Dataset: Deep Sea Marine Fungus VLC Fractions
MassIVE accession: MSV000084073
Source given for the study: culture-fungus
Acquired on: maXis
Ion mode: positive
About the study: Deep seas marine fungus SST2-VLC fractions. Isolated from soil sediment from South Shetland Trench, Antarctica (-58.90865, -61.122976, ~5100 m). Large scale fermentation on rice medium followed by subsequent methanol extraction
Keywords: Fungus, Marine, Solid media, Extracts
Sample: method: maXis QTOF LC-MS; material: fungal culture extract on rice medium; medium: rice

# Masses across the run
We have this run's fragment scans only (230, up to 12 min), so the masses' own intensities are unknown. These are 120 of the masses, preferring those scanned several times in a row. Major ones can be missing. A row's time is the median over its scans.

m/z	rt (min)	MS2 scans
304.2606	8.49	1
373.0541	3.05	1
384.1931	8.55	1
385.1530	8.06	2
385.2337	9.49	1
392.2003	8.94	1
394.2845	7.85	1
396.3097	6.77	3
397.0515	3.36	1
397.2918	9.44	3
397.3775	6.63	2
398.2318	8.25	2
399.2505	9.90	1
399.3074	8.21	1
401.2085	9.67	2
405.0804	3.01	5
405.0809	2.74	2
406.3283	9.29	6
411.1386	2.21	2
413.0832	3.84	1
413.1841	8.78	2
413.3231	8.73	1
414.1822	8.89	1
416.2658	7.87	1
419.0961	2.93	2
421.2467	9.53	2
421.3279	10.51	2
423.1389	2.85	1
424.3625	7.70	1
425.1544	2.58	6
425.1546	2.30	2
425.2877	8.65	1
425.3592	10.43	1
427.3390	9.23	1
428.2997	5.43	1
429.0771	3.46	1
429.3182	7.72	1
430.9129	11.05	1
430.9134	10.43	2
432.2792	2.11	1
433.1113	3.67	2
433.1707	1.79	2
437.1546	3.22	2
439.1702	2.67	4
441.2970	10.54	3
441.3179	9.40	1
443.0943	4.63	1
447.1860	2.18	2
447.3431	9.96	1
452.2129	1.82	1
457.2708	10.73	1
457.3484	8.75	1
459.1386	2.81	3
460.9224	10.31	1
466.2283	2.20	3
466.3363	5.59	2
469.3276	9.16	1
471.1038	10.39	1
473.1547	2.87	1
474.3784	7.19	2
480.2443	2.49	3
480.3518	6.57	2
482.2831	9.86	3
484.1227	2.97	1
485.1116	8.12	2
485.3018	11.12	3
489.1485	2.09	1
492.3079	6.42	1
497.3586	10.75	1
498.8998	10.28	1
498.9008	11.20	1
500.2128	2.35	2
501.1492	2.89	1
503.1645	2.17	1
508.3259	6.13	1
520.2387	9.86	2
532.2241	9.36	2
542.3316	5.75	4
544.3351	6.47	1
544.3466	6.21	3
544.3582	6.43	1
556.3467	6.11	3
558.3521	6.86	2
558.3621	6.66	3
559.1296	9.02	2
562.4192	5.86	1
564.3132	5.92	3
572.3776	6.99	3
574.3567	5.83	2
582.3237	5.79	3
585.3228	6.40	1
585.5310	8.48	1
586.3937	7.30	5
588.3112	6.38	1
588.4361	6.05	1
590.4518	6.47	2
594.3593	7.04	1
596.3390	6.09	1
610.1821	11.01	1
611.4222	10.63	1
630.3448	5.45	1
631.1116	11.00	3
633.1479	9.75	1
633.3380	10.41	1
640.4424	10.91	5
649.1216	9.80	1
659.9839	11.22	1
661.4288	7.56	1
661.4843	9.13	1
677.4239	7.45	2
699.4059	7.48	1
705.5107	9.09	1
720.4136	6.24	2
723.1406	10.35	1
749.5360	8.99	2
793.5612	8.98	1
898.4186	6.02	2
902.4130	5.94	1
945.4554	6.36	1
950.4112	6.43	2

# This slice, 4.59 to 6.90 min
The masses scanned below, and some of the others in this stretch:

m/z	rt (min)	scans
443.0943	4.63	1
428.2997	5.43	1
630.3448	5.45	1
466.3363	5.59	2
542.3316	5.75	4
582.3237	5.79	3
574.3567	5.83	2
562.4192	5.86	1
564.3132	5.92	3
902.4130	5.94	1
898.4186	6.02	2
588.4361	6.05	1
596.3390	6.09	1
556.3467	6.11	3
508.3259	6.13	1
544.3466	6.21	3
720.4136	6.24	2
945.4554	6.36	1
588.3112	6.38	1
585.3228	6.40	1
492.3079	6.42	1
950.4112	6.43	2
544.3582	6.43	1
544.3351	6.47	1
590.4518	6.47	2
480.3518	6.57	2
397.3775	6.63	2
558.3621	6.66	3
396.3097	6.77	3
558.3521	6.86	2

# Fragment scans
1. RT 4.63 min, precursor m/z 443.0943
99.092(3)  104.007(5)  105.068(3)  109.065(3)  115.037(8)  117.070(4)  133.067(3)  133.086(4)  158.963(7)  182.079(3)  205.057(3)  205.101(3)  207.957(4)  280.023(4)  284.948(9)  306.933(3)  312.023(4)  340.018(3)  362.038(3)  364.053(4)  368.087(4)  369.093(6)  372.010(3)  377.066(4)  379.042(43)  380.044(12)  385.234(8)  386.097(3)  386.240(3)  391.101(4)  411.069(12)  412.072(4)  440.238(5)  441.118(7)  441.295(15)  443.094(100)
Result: Ion formula probably C20H20NaO10+. A better scan would help confirm this.

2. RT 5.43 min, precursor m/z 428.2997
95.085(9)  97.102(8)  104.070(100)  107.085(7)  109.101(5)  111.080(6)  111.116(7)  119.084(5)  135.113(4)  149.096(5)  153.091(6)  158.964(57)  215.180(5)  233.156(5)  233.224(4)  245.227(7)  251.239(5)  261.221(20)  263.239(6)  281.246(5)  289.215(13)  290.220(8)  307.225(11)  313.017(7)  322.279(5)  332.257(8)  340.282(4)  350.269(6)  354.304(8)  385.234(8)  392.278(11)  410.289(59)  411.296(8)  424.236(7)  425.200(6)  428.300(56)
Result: Ion formula probably C23H42NO6+. Estimated probability 0.79.
Annotated peaks: 95.085 = C7H11+; 104.070 = C4H10NO2+; 107.085 = C8H11+; 109.101 = C8H13+; 111.080 = C7H11O+; 111.116 = C8H15+; 149.096 = C10H13O+; 153.091 = C9H13O2+; 215.180 = C16H23+; 261.221 = C18H29O+; 281.246 = C18H33O2+; 307.225 = C19H31O3+; 332.257 = C21H34NO2+; 340.282 = C20H38NO3+ (loss of C3H4O3); 350.269 = C21H36NO3+ (loss of C2H6O3); 392.278 = C23H38NO4+ (loss of 2 H2O); 410.289 = C23H40NO5+ (loss of H2O); 428.300 = precursor

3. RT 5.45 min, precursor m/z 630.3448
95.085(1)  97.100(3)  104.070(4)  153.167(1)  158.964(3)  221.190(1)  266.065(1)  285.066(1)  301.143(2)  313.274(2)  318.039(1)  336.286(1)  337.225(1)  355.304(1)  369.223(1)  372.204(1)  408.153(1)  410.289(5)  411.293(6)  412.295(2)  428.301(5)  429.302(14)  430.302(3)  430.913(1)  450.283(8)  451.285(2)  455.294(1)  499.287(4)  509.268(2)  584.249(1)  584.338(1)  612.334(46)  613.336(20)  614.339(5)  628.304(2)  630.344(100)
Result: Precursor loses H2O to 612.334, C6H12O6 to 450.283. Low-mass fragments fit 104.070 C4H10NO2+. Formula: undetermined. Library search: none.

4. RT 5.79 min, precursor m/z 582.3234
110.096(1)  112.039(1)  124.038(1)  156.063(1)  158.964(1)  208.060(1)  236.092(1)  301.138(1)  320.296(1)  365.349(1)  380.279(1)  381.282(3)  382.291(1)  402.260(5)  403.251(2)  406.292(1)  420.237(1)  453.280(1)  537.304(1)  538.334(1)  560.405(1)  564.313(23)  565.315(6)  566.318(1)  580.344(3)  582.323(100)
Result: C28H49NNaO10+; most likely C28H49NO10 as [M+Na]+. No structure assigned. This ion alone may not settle the call. Estimated probability 0.72.
Annotated peaks: 110.096 = C7H12N+; 380.279 = C22H38NO4+; 402.260 = C22H37NNaO4+; 406.292 = C22H41NNaO4+; 564.313 = C28H47NNaO9+ (loss of H2O); 582.323 = precursor

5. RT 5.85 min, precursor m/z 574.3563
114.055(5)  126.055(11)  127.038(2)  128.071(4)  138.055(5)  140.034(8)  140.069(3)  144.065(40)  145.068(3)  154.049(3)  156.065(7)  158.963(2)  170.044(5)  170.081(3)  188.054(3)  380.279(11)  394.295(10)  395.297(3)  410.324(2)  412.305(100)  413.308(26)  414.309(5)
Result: Precursor loses C6H10O5 to 412.305. Low-mass fragments fit 156.065 C7H10NO3+, 144.065 C6H10NO3+, 140.034 C6H6NO3+, 138.055 C7H8NO2+, 126.055 C6H8NO2+. Formula: undetermined. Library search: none.

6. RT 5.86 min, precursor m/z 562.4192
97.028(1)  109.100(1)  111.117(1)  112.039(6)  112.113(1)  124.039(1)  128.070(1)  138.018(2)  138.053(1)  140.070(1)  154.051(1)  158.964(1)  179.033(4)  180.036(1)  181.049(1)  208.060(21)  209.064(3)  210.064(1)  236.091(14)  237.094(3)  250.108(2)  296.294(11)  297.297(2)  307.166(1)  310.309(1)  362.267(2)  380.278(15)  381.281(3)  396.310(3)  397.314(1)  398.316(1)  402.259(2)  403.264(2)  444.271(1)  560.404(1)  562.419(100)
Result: Low-mass fragments fit 128.070 C6H10NO2+, 112.039 C5H6NO2+. Formula: undetermined. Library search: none.

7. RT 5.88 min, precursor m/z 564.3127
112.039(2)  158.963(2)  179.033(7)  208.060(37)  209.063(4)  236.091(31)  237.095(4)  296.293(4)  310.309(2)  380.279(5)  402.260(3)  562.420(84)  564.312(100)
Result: Ion formula probably C28H47NNaO9+. This ion alone may not settle the call.

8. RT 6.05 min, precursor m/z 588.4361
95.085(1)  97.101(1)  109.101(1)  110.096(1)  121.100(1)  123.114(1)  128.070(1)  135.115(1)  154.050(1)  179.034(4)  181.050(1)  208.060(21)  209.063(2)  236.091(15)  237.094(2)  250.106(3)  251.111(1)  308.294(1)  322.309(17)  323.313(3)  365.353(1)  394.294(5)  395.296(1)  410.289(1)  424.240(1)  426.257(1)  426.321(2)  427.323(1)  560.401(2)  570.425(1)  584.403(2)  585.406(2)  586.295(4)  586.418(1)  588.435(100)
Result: Low-mass fragments fit 128.070 C6H10NO2+, 121.100 C9H13+. Formula: undetermined. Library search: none.

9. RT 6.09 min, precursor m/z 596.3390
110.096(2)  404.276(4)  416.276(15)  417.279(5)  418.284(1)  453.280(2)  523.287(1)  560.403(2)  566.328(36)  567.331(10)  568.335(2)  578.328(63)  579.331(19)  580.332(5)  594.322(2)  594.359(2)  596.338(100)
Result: Precursor loses H2O to 578.328, CH2O to 566.328, C6H12O6 to 416.276. Formula: undetermined. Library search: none.

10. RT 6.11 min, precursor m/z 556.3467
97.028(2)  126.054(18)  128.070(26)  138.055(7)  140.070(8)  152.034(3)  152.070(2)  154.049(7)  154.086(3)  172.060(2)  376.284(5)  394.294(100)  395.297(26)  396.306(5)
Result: Ion formula probably C29H50NO9+. Estimated probability 0.65.
Annotated peaks: 126.054 = C6H8NO2+; 128.070 = C6H10NO2+; 138.055 = C7H8NO2+; 140.070 = C7H10NO2+; 154.049 = C7H8NO3+; 376.284 = C23H38NO3+; 394.294 = C23H40NO4+

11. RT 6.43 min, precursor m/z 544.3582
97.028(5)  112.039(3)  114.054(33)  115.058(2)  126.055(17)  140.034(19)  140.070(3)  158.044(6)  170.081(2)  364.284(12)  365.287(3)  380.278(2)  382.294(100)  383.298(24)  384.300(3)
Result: Low-mass fragments fit 158.044 C6H8NO4+, 140.034 C6H6NO3+, 126.055 C6H8NO2+, 114.054 C5H8NO2+. Tentative formulas, best first: C27H50N3O8+ 0.08. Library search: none.

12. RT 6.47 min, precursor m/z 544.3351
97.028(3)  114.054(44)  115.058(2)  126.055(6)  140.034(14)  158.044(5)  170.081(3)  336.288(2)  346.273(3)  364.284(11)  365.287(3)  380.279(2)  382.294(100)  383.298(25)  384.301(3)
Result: Low-mass fragments fit 140.034 C6H6NO3+, 126.055 C6H8NO2+, 114.054 C5H8NO2+. Formula: undetermined. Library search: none.

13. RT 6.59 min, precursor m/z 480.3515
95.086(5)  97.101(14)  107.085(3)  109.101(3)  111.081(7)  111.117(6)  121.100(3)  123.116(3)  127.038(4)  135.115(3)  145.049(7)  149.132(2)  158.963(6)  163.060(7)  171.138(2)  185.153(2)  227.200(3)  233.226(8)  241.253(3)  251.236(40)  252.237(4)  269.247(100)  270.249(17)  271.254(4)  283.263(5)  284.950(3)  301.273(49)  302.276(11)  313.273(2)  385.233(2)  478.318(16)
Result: C24H50NO8+; most likely C24H46O8 as [M+NH4]+. No structure assigned. Estimated probability 0.81.
Annotated peaks: 95.086 = C7H11+; 97.101 = C7H13+; 111.081 = C7H11O+; 111.117 = C8H15+; 127.038 = C6H7O3+; 145.049 = C6H9O4+; 163.060 = C6H11O5+; 233.226 = C17H29+; 251.236 = C17H31O+; 269.247 = C17H33O2+; 301.273 = C18H37O3+

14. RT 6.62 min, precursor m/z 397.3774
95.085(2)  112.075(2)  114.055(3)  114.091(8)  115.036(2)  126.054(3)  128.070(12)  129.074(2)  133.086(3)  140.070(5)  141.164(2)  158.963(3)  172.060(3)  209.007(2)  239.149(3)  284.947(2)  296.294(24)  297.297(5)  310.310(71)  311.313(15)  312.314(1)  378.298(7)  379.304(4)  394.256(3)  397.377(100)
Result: [M+H]+ of C24H48N2O2; a weak lead is N-(2-morpholin-4-ylethyl)octadecanamide, CCCCCCCCCCCCCCCCCC(=O)NCCN1CCOCC1 or something close to it. Estimated probability 0.51.
Possible structures for C24H48N2O2 [M+H]+ (probability): N-(2-morpholin-4-ylethyl)octadecanamide, CCCCCCCCCCCCCCCCCC(=O)NCCN1CCOCC1, p=31%; other, p=69%
Annotated peaks: 114.091 = C6H12NO+; 126.054 = C6H8NO2+; 128.070 = C6H10NO2+; 140.070 = C7H10NO2+; 296.294 = C19H38NO+; 310.310 = C20H40NO+ (loss of C4H9NO); 397.377 = precursor

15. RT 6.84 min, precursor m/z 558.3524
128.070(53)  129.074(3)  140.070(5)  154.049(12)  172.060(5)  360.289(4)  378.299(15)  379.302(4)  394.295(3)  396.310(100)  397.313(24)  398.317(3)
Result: Low-mass fragments fit 172.060 C7H10NO4+, 154.049 C7H8NO3+, 140.070 C7H10NO2+, 128.070 C6H10NO2+. Formula: undetermined. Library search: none.

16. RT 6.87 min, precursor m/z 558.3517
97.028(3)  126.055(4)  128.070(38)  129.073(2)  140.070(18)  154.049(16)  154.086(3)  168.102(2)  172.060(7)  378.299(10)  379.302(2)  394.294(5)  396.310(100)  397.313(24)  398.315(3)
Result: Low-mass fragments fit 172.060 C7H10NO4+, 154.049 C7H8NO3+, 140.070 C7H10NO2+, 128.070 C6H10NO2+. Tentative formulas, best first: C31H48N3O6+ 0.35. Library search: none.

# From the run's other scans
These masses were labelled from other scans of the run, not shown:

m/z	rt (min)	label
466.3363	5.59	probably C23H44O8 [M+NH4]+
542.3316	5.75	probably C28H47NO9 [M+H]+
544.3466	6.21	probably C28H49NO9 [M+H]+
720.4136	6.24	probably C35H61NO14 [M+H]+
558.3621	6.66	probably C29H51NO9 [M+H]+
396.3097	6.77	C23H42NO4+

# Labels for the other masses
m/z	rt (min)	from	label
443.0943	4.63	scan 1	tentatively C20H20NaO10+
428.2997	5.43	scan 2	tentatively C23H42NO6+
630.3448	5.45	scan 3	not assigned
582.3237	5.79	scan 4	probably C28H49NO10 [M+Na]+
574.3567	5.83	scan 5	not assigned
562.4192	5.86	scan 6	not assigned
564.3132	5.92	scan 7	tentatively C28H47NNaO9+
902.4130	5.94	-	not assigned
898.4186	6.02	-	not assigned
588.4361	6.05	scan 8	not assigned
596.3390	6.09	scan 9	not assigned
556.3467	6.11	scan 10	tentatively C29H50NO9+
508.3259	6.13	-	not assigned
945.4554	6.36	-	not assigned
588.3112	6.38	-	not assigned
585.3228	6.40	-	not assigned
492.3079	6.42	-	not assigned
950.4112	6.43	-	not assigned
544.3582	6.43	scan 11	not assigned
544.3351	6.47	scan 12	not assigned
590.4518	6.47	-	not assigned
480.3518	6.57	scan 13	probably C24H46O8 [M+NH4]+
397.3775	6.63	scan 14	tentatively N-(2-morpholin-4-ylethyl)octadecanamide or an isomer, C24H48N2O2 [M+H]+
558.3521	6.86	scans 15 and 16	not assigned